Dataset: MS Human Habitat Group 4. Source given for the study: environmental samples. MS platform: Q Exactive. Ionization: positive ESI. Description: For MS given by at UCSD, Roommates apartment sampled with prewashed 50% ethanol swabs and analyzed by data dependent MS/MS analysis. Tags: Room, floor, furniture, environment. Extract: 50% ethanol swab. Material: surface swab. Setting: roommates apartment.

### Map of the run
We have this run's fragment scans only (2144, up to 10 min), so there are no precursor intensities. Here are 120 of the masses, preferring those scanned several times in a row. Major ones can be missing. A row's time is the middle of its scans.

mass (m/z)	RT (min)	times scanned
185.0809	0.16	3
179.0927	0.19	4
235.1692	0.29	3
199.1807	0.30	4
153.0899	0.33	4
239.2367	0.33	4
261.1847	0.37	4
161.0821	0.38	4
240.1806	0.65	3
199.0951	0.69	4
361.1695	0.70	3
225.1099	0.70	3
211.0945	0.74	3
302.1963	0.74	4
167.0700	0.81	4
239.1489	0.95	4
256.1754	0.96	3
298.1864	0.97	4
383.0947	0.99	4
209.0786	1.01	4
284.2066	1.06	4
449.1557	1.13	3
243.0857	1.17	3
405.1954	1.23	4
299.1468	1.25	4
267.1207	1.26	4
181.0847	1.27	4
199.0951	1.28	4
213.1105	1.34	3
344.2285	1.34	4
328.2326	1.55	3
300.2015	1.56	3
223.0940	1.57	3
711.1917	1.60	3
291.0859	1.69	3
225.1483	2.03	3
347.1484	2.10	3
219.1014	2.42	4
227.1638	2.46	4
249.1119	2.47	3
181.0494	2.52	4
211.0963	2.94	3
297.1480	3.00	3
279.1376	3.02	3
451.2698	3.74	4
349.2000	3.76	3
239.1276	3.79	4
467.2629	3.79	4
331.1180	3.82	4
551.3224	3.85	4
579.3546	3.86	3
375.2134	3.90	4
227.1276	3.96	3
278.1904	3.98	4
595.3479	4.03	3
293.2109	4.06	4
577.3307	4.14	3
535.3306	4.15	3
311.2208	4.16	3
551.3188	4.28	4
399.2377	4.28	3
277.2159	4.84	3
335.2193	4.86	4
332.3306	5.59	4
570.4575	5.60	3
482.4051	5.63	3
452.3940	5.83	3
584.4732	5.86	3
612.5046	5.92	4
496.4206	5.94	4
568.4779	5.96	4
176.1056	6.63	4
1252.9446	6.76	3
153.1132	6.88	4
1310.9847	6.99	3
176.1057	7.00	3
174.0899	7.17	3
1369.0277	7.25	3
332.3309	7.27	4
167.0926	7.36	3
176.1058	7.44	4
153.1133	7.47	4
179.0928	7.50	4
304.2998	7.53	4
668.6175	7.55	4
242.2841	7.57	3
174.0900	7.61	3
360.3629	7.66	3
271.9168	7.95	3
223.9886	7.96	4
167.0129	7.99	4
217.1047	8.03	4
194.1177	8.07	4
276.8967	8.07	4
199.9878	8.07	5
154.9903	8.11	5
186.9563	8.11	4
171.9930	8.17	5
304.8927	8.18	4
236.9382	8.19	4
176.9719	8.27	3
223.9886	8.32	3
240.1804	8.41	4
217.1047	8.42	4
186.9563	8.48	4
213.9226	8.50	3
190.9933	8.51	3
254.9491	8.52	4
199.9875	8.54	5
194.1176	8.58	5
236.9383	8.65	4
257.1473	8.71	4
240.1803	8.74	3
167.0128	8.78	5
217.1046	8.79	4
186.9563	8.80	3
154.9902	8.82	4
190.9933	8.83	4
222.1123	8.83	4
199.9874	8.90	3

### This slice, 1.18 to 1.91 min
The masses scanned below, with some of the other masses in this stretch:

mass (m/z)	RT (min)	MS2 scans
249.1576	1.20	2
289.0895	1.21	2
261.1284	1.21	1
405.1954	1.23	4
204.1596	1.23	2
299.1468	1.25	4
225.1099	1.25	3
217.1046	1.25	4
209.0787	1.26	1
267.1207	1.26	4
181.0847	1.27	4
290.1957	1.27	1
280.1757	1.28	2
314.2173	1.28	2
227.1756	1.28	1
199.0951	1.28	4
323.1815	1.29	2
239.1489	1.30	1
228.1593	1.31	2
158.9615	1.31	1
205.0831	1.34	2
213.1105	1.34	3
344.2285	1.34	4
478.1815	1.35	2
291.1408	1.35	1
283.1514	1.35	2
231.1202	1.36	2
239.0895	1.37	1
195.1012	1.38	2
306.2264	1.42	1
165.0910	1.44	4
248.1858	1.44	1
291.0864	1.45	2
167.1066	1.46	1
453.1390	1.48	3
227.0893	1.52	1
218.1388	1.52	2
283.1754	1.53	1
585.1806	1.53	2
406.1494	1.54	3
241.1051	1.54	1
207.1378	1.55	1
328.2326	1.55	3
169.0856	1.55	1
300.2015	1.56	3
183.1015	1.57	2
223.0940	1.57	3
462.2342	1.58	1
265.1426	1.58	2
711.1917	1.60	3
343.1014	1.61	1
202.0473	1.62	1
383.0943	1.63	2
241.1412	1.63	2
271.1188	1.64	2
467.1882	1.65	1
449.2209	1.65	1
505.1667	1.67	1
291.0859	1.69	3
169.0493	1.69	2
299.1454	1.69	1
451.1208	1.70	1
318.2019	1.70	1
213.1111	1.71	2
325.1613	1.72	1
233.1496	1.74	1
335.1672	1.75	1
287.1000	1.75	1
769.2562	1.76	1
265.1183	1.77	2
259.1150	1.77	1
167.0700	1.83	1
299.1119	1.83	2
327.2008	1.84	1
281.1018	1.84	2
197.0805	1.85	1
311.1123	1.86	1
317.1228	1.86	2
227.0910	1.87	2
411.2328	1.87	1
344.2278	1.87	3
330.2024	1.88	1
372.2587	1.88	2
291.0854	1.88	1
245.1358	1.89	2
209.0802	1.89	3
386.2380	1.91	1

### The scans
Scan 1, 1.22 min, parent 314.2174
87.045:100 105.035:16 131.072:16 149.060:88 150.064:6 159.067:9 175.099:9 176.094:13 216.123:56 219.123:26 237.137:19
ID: Ion formula probably C13H32NO7+. Another ion of the same compound would help confirm this.
Peak formulas, by exact mass:
- 219.123 C10H19O5+
- 216.123 C10H18NO4+
- 149.060 C9H9O2+
- 87.045 C4H7O2+

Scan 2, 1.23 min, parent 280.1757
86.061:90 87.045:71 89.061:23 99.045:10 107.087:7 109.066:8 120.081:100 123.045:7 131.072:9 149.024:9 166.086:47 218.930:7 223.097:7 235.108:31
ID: Fragments with one fitting formula: 87.045 C4H7O2+, 86.061 C4H8NO+. Tentative formulas, best first: C12H26NO6+ 0.40. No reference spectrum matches.

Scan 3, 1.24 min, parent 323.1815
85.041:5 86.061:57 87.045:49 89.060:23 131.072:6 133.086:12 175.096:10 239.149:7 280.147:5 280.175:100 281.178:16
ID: Fragments with one fitting formula: 89.060 C4H9O2+, 87.045 C4H7O2+, 86.061 C4H8NO+. Tentative formulas, best first: C13H27N2O7+ 0.40. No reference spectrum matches.

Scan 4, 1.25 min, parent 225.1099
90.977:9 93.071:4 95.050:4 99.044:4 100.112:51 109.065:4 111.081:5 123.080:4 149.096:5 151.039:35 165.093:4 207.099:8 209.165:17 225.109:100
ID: Likely formula C10H18O4 ([M+Na]+, ion C10H18NaO4+). Some main peaks are unassigned, so the spectrum may be mixed.

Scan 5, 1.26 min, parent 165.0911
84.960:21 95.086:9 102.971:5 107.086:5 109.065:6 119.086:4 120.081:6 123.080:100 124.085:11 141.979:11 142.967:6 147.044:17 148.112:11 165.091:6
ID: Likely formula C10H12O2 ([M+H]+, ion C10H13O2+).
Peak formulas, by exact mass:
- 165.091 precursor
- 123.080 C8H11O+ loss of C2H2O
- 119.086 C9H11+ loss of CH2O2
- 109.065 C7H9O+ loss of C3H4O
- 107.086 C8H11+ loss of C2H2O2
- 95.086 C7H11+ loss of C3H2O2

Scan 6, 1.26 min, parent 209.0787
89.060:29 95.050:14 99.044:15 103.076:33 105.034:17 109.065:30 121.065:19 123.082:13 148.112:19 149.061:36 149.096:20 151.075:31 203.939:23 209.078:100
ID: Ion formula probably C9H14NaO4+. A better scan would help confirm this.

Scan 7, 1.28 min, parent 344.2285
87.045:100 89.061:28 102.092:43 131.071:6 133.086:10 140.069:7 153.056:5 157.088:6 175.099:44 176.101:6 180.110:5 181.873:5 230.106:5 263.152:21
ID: Ion formula probably C14H34NO8+. A better scan would help confirm this.
Peak formulas, by exact mass:
- 175.099 C11H13NO+•
- 87.045 C4H7O2+

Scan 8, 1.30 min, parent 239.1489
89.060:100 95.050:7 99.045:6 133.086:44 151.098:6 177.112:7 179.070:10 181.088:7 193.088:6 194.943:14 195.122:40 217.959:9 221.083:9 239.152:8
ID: Likely pentaethylene glycol, OCCOCCOCCOCCOCCO (C10H22O6, [M+H]+). Class: Organooxygen compounds.
Peak formulas, by exact mass:
- 239.152 precursor
- 195.122 C8H19O5+ loss of C2H4O
- 177.112 C8H17O4+ from *CCOCCOCCOCCO
- 89.060 C4H9O2+ from *CCOCCO
Ranked candidates for C10H22O6 [M+H]+:
- pentaethylene glycol, OCCOCCOCCOCCOCCO 0.74
- something else 0.26

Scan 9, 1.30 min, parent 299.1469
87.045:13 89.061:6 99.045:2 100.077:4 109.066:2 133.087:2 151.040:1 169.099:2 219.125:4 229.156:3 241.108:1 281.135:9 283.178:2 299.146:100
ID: Fragments with one fitting formula: 87.045 C4H7O2+. No confident formula. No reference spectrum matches.

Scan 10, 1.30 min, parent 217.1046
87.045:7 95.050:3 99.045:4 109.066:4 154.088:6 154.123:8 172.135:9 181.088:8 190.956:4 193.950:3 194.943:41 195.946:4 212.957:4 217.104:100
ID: Likely inorganic or metal-containing ion. A better scan would help confirm this.

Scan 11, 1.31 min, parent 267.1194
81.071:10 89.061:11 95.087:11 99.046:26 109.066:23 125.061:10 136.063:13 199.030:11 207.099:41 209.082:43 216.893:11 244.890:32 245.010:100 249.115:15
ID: Mass differences fit C2H4O2 to 207.099. No confident formula. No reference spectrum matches.

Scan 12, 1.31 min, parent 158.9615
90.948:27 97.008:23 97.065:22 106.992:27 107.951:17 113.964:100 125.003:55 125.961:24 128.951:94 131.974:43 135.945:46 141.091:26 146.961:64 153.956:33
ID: Likely salt cluster ion.

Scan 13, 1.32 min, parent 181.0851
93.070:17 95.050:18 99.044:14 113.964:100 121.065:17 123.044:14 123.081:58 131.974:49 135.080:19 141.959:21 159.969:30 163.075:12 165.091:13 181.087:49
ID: Ion formula probably C10H13O3+.

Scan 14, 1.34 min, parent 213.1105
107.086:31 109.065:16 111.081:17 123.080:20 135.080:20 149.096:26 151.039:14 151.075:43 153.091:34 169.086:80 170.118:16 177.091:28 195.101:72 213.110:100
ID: Ion formula probably C9H18NaO4+. The call may need more than this one scan.

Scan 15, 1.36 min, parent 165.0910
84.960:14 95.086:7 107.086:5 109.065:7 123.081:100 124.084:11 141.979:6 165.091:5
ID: Likely formula C10H12O2 ([M+H]+, ion C10H13O2+).
Peak formulas, by exact mass:
- 165.091 precursor
- 123.081 C8H11O+ loss of C2H2O
- 109.065 C7H9O+ loss of C3H4O
- 107.086 C8H11+ loss of C2H2O2
- 95.086 C7H11+ loss of C3H2O2

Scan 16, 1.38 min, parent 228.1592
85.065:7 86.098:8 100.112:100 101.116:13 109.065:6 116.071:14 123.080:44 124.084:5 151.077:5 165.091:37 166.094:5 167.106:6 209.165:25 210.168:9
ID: Composition C12H22NO3+; not identified further.
Peak formulas, by exact mass:
- 167.106 C10H15O2+ loss of C2H7NO
- 165.091 C10H13O2+
- 123.080 C8H11O+
- 116.071 C5H10NO2+
- 109.065 C7H9O+
- 100.112 C6H14N+
- 85.065 C5H9O+

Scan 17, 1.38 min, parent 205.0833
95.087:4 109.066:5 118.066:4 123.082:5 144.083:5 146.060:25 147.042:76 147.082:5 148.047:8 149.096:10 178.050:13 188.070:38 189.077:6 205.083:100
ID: Likely formula C10H14O3 ([M+Na]+, ion C10H14NaO3+). Another ion of the same compound would help confirm this.
Peak formulas, by exact mass:
- 205.083 precursor
- 147.042 C7H8NaO2+ loss of C3H6O

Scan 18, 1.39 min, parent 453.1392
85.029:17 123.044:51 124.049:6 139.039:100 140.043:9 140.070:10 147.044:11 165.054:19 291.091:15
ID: Likely formula C21H24O11 ([M+H]+, ion C21H25O11+). Class: Flavonoids.
Peak formulas, by exact mass:
- 165.054 C9H9O3+
- 147.044 C9H7O2+
- 139.039 C7H7O3+
- 123.044 C7H7O2+
- 85.029 C4H5O2+
Ranked candidates for C21H24O11 [M+H]+:
- Catechin 7-O-glucopyranoside, OCC1OC(Oc2cc(O)c3c(c2)OC(c2ccc(O)c(O)c2)C(O)C3)C(O)C(O)C1O 0.50
- Catechin-5-O-glucoside, OCC1OC(Oc2cc(O)cc3c2CC(O)C(c2ccc(O)c(O)c2)O3)C(O)C(O)C1O 0.17
- Catechin 4'-O-glucopyranoside, OCC1OC(Oc2ccc(C3Oc4cc(O)cc(O)c4CC3O)cc2O)C(O)C(O)C1O 0.07
- Catechin 3'-glucoside, OCC1OC(Oc2cc(C3Oc4cc(O)cc(O)c4CC3O)ccc2O)C(O)C(O)C1O 0.05
- something else 0.21

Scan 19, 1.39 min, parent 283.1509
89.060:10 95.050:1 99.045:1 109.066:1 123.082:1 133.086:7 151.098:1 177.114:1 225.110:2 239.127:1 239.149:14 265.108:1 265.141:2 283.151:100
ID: Ion formula probably C13H24NaO5+. The call may need more than this one scan.
Peak formulas, by exact mass:
- 283.151 precursor
- 265.141 C13H22NaO4+ loss of H2O
- 225.110 C10H18NaO4+ loss of C3H6O
- 99.045 C5H7O2+
- 89.060 C4H9O2+

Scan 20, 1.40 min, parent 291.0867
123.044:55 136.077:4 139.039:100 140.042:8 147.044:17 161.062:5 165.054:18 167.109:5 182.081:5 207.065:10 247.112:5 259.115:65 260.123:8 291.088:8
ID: Likely epicatechin, Oc1cc(O)c2c(c1)OC(c1ccc(O)c(O)c1)C(O)C2 (C15H14O6, [M+H]+). Class: Flavonoids.
Peak formulas, by exact mass:
- 291.088 precursor
- 207.065 C11H11O4+ loss of C4H4O2
- 165.054 C9H9O3+
- 147.044 C9H7O2+
- 139.039 C7H7O3+
- 123.044 C7H7O2+
Ranked candidates for C15H14O6 [M+H]+:
- epicatechin, Oc1cc(O)c2c(c1)OC(c1ccc(O)c(O)c1)C(O)C2 0.82
- Oc1cc(O)c(CC2OC2c2ccc(O)c(O)c2)c(O)c1 0.03
- something else 0.15

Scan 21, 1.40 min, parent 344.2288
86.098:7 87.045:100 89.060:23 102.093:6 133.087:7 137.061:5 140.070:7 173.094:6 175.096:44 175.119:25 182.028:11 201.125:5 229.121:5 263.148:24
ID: Fragments with one fitting formula: 89.060 C4H9O2+, 87.045 C4H7O2+. No confident formula. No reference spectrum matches.

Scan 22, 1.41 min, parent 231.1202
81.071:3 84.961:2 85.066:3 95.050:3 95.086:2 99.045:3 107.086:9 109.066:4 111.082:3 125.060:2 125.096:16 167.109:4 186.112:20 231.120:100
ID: Composition C9H20NaO5+; not identified further. Another ion of the same compound would help confirm this.

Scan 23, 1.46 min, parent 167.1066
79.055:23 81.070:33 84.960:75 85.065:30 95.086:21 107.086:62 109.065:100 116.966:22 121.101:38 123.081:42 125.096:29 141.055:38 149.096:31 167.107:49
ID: Likely formula C10H14O2 ([M+H]+, ion C10H15O2+).
Peak formulas, by exact mass:
- 167.107 precursor
- 149.096 C10H13O+ loss of H2O
- 125.096 C8H13O+ loss of C2H2O
- 123.081 C8H11O+ loss of C2H4O
- 121.101 C9H13+ loss of CH2O2
- 109.065 C7H9O+ loss of C3H6O
- 107.086 C8H11+ loss of C2H4O2
- 95.086 C7H11+ loss of C3H4O2
- 85.065 C5H9O+ loss of C5H6O
- 81.070 C6H9+ loss of C4H6O2
- 79.055 C6H7+ loss of C4H8O2

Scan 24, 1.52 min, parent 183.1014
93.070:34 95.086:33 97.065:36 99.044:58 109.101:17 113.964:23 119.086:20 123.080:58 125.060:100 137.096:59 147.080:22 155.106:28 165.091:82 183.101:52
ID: Composition C10H15O3+; not identified further.
Peak formulas, by exact mass:
- 183.101 precursor
- 165.091 C10H13O2+ loss of H2O
- 155.106 C9H15O2+ loss of CO
- 147.080 C10H11O+ loss of 2 H2O
- 137.096 C9H13O+ loss of CH2O2
- 125.060 C7H9O2+ loss of C3H6O
- 123.080 C8H11O+ loss of C2H4O2
- 119.086 C9H11+ loss of CH2O2 + H2O
- 109.101 C8H13+ loss of C2H2O3
- 99.044 C5H7O2+ loss of C5H8O
- 97.065 C6H9O+ loss of C4H6O2
- 95.086 C7H11+ loss of C3H4O3
- 93.070 C7H9+ loss of C3H6O3

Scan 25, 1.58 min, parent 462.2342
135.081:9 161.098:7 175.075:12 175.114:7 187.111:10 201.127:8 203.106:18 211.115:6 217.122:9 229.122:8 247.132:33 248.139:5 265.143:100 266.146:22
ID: Likely formula C21H32O10 ([M+NH4]+, ion C21H36NO10+). Class: Prenol lipids.
Peak formulas, by exact mass:
- 265.143 C15H21O4+
- 247.132 C15H19O3+
- 229.122 C15H17O2+
- 217.122 C14H17O2+
- 203.106 C13H15O2+
- 201.127 C14H17O+
- 187.111 C13H15O+
- 175.075 C11H11O2+
- 135.081 C9H11O+
Ranked candidates for C21H32O10 [M+NH4]+:
- dihydrophaseic acid 4-O-glucoside, CC(C=CC1(O)C2(C)COC1(C)CC(OC1OC(CO)C(O)C(O)C1O)C2)=CC(=O)O 0.28
- CC1C2(OC3OC(CO)C(O)C(O)C3O)CC34CC(=O)OC3(CC(O)C4C)C1(C)CO2 0.05
- something else 0.67

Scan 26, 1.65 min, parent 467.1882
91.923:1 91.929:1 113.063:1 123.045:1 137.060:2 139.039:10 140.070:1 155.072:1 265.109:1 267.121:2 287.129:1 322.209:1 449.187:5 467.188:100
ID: Elutes with scan 25, and together they fit one molecule, C21H32O10, as [M+NH4]+ there and [M+Na]+ here. That would make the ion C21H32NaO10+.
Peak formulas, by exact mass:
- 467.188 precursor
- 267.121 C12H20NaO5+
- 139.039 C7H7O3+
- 137.060 C8H9O2+
- 123.045 C7H7O2+

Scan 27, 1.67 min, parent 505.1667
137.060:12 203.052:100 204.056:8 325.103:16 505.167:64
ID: Tentative: Hovetrichoside A (C23H30O11, [M+Na]+), COc1cc(C(CO)C(OC2OC(CO)C(O)C(O)C2O)c2ccc(O)c(OC)c2)ccc1O, or a close isomer. Class: Phenylpropanoids and polyketides > Stilbenes.
Peak formulas, by exact mass:
- 505.167 precursor
- 325.103 C17H18NaO5+
- 203.052 C6H12NaO6+
- 137.060 C8H9O2+

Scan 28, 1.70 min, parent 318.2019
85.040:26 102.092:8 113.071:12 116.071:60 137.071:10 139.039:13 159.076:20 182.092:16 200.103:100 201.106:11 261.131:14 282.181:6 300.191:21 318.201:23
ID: Ion formula probably C14H28N3O5+.
Peak formulas, by exact mass:
- 318.201 precursor
- 300.191 C14H26N3O4+ loss of H2O
- 282.181 C14H24N3O3+ loss of 2 H2O
- 200.103 C8H14N3O3+
- 159.076 C6H11N2O3+
- 139.039 C7H7O3+
- 137.071 C7H9N2O+
- 116.071 C5H10NO2+
- 113.071 C5H9N2O+
- 102.092 C5H12NO+
- 85.040 C3H5N2O+

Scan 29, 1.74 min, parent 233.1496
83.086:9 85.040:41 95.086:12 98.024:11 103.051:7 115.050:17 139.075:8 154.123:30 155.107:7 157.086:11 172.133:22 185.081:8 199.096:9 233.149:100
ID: Composition C10H21N2O4+; not identified further.
Peak formulas, by exact mass:
- 233.149 precursor
- 172.133 C9H18NO2+ loss of CH3NO2
- 157.086 C8H13O3+ loss of C2H8N2O
- 155.107 C9H15O2+ loss of CH6N2O2
- 154.123 C9H16NO+ loss of CH5NO3
- 139.075 C8H11O2+
- 115.050 C4H7N2O2+
- 103.051 C3H7N2O2+
- 98.024 C4H4NO2+
- 95.086 C7H11+
- 85.040 C3H5N2O+
- 83.086 C6H11+

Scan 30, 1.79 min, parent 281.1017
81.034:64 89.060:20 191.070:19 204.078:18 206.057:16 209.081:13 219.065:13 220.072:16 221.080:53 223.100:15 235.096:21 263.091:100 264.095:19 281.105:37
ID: Composition C14H17O6+; not identified further.
Peak formulas, by exact mass:
- 281.105 precursor
- 263.091 C14H15O5+ loss of H2O
- 235.096 C13H15O4+ loss of CH2O2
- 221.080 C12H13O4+ loss of C2H4O2
- 220.072 C12H12O4+•
- 219.065 C12H11O4+ loss of C2H6O2
- 209.081 C11H13O4+ loss of C3H4O2
- 206.057 C11H10O4+•
- 204.078 C12H12O3+•
- 191.070 C11H11O3+ loss of C3H6O3
- 89.060 C4H9O2+
- 81.034 C5H5O+

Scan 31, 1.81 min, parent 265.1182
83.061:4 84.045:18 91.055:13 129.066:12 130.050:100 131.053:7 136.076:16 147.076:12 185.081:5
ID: [M+H]+, C13H16N2O4, NC(=O)CCC(NC(=O)Cc1ccccc1)C(=O)O, Phenylacetylglutamine [level 2]. Compound class: Carboxylic acids and derivatives.
Peak formulas, by exact mass:
- 147.076 C5H11N2O3+ from *NC(CCC(N)=O)C(=O)O
- 136.076 C8H10NO+ from *NC(=O)Cc1ccccc1
- 130.050 C5H8NO3+ from *C(CCC(N)=O)C(=O)O
- 129.066 C5H9N2O2+
- 91.055 C7H7+ benzyl/tropylium
- 84.045 C4H6NO+
- 83.061 C4H7N2+

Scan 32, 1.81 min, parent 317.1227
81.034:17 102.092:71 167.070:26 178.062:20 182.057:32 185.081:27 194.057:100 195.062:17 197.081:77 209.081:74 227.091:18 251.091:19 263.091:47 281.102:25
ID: Likely formula C14H20O8 ([M+H]+, ion C14H21O8+).
Peak formulas, by exact mass:
- 281.102 C14H17O6+ loss of 2 H2O
- 263.091 C14H15O5+ loss of 3 H2O
- 251.091 C13H15O5+
- 227.091 C11H15O5+ loss of C3H6O3
- 209.081 C11H13O4+
- 197.081 C10H13O4+
- 194.057 C10H10O4+•
- 185.081 C9H13O4+
- 182.057 C9H10O4+•
- 178.062 C10H10O3+•
- 167.070 C9H11O3+
- 81.034 C5H5O+

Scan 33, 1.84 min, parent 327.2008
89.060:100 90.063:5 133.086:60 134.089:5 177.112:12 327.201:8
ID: Composition C14H31O8+; not identified further. Class: Organooxygen compounds.
Peak formulas, by exact mass:
- 327.201 precursor
- 177.112 C8H17O4+
- 89.060 C4H9O2+

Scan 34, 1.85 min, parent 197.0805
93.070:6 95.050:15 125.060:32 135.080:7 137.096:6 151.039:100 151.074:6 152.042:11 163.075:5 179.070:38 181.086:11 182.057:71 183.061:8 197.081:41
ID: Composition C10H13O4+; not identified further.
Peak formulas, by exact mass:
- 197.081 precursor
- 182.057 C9H10O4+•
- 179.070 C10H11O3+ loss of H2O
- 151.074 C9H11O2+ loss of CH2O2
- 151.039 C8H7O3+ loss of C2H6O
- 135.080 C9H11O+ loss of CH2O3
- 125.060 C7H9O2+ loss of C3H4O2
- 95.050 C6H7O+
- 93.070 C7H9+

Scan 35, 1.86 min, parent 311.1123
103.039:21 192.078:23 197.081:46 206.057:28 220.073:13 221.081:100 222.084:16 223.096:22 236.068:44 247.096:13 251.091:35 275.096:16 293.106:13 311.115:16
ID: Composition C15H19O7+; not identified further.
Peak formulas, by exact mass:
- 311.115 precursor
- 251.091 C13H15O5+ loss of C2H4O2
- 247.096 C14H15O4+ loss of CH2O2 + H2O
- 236.068 C12H12O5+•
- 223.096 C12H15O4+ loss of C3H4O3
- 221.081 C12H13O4+ loss of C3H6O3
- 220.073 C12H12O4+•
- 206.057 C11H10O4+•
- 197.081 C10H13O4+
- 192.078 C11H12O3+•
- 103.039 C4H7O3+

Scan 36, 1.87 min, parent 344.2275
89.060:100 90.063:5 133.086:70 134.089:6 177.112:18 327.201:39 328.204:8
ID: Best structure, with high confidence: heptaethylene glycol, OCCOCCOCCOCCOCCOCCOCCO (C14H30O8, [M+NH4]+). Class: Organooxygen compounds.
Peak formulas, by exact mass:
- 327.201 C14H31O8+ loss of NH3
- 177.112 C8H17O4+ from *CCOCCOCCOCCO
- 89.060 C4H9O2+ from *CCOCCO
Ranked candidates for C14H30O8 [M+NH4]+:
- heptaethylene glycol, OCCOCCOCCOCCOCCOCCOCCO 0.96
- something else 0.04

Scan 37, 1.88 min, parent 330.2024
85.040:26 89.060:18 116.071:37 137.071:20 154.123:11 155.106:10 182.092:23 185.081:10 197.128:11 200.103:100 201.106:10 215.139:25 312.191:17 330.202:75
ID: Best formula C15H27N3O5 as [M+H]+; not identified further.
Peak formulas, by exact mass:
- 330.202 precursor
- 312.191 C15H26N3O4+ loss of H2O
- 215.139 C10H19N2O3+
- 200.103 C8H14N3O3+
- 197.128 C10H17N2O2+
- 185.081 C9H13O4+
- 182.092 C8H12N3O2+
- 155.106 C9H15O2+
- 154.123 C9H16NO+
- 137.071 C7H9N2O+
- 116.071 C5H10NO2+
- 89.060 C4H9O2+
- 85.040 C3H5N2O+

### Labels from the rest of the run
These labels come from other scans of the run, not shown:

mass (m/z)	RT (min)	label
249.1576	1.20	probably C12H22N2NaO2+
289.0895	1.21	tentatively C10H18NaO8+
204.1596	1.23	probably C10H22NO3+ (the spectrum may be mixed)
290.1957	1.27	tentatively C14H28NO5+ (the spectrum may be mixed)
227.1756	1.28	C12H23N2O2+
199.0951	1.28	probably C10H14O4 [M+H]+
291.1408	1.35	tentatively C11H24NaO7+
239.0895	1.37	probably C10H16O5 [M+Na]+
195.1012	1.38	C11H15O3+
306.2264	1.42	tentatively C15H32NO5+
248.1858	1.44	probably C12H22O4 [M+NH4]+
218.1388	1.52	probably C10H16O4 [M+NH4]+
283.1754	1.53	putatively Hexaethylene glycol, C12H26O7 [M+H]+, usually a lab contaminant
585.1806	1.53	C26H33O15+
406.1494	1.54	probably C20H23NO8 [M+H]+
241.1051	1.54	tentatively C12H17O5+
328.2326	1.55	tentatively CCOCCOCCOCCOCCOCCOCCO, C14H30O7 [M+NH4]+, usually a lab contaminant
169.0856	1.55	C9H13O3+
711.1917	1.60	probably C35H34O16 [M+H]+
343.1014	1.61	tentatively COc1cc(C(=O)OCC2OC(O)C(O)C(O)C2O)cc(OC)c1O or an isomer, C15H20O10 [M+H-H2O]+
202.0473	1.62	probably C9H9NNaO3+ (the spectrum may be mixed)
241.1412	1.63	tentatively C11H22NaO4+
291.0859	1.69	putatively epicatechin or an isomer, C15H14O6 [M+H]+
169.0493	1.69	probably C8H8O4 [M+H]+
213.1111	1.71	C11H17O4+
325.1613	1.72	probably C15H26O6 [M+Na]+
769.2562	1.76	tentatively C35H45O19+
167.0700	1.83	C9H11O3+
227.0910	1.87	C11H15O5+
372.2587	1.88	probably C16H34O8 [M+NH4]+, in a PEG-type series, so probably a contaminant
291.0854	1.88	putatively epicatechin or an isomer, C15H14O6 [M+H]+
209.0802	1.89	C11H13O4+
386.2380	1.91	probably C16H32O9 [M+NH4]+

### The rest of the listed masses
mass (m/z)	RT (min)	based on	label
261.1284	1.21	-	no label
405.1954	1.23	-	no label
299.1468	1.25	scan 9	no label
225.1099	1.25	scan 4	probably C10H18O4 [M+Na]+ (the spectrum may be mixed)
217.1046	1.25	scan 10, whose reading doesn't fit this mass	no label
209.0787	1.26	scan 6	tentatively C9H14NaO4+
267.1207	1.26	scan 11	no label
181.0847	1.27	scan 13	tentatively C10H13O3+
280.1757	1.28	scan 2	no label
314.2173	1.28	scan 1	tentatively C13H32NO7+
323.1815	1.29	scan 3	no label
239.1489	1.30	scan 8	likely pentaethylene glycol, C10H22O6 [M+H]+, usually a lab contaminant
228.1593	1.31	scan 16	C12H22NO3+
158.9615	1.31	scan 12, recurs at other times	probably a salt cluster ion (perhaps background, or a peak's tail)
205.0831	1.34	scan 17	probably C10H14O3 [M+Na]+
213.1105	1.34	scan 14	tentatively C9H18NaO4+
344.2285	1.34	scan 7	tentatively C14H34NO8+
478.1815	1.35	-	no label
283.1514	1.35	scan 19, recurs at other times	tentatively C13H24NaO5+ (perhaps background, or a peak's tail)
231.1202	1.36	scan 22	probably C9H20NaO5+
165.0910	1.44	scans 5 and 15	probably C10H12O2 [M+H]+
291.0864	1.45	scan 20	likely epicatechin, C15H14O6 [M+H]+
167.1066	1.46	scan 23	probably C10H14O2 [M+H]+
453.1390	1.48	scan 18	probably C21H24O11 [M+H]+
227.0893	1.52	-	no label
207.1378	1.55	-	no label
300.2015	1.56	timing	probably [M+NH4]+ of the molecule that gives 283.1754 (putatively Hexaethylene glycol), usually a lab contaminant
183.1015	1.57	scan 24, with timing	probably [M+H-H2O]+ of the molecule that gives 218.1388 (C10H16O4)
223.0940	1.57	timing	probably [M+Na]+ of the molecule that gives 218.1388 (C10H16O4)
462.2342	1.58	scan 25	probably C21H32O10 [M+NH4]+
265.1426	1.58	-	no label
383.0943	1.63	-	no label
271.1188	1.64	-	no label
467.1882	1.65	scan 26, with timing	probably [M+Na]+ of the molecule that gives 462.2342 (C21H32O10)
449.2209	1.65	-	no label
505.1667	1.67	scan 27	tentatively Hovetrichoside A or an isomer, C23H30O11 [M+Na]+
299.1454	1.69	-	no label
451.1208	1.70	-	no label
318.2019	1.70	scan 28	tentatively C14H28N3O5+
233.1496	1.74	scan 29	C10H21N2O4+
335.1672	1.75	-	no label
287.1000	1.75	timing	probably [M+Na]+ of the molecule that gives 265.1183 (putatively Phenylacetylglutamine)
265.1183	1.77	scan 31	putatively Phenylacetylglutamine, C13H16N2O4 [M+H]+
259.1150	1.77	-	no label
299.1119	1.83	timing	probably [M+H-H2O]+ of the molecule that gives 317.1228 (C14H20O8)
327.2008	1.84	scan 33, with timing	probably [M+H]+ of the molecule that gives 344.2278 (heptaethylene glycol), usually a lab contaminant
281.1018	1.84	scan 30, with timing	probably [M+H-2H2O]+ of the molecule that gives 317.1228 (C14H20O8)
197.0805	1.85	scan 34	C10H13O4+
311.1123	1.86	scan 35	C15H19O7+
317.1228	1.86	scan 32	probably C14H20O8 [M+H]+
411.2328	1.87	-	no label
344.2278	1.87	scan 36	heptaethylene glycol, C14H30O8 [M+NH4]+, usually a lab contaminant
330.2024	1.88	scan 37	probably C15H27N3O5 [M+H]+
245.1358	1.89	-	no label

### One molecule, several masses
- At 1.52 min, 3 masses probably come from one molecule, C10H16O4: 218.1388 [M+NH4]+, 223.0940 [M+Na]+ and 183.1015 [M+H-H2O]+.
- At 1.53 min, 2 masses probably come from one molecule, putatively Hexaethylene glycol (C12H26O7), usually a lab contaminant: 283.1754 [M+H]+ and 300.2015 [M+NH4]+.
- At 1.58 min, 2 masses probably come from one molecule, C21H32O10: 462.2342 [M+NH4]+ and 467.1882 [M+Na]+.
- At 1.77 min, 2 masses probably come from one molecule, putatively Phenylacetylglutamine (C13H16N2O4): 265.1183 [M+H]+ and 287.1000 [M+Na]+.
- At 1.86 min, 3 masses probably come from one molecule, C14H20O8: 317.1228 [M+H]+, 299.1119 [M+H-H2O]+ and 281.1018 [M+H-2H2O]+.
- At 1.87 min, 2 masses probably come from one molecule, heptaethylene glycol (C14H30O8), usually a lab contaminant: 344.2278 [M+NH4]+ and 327.2008 [M+H]+.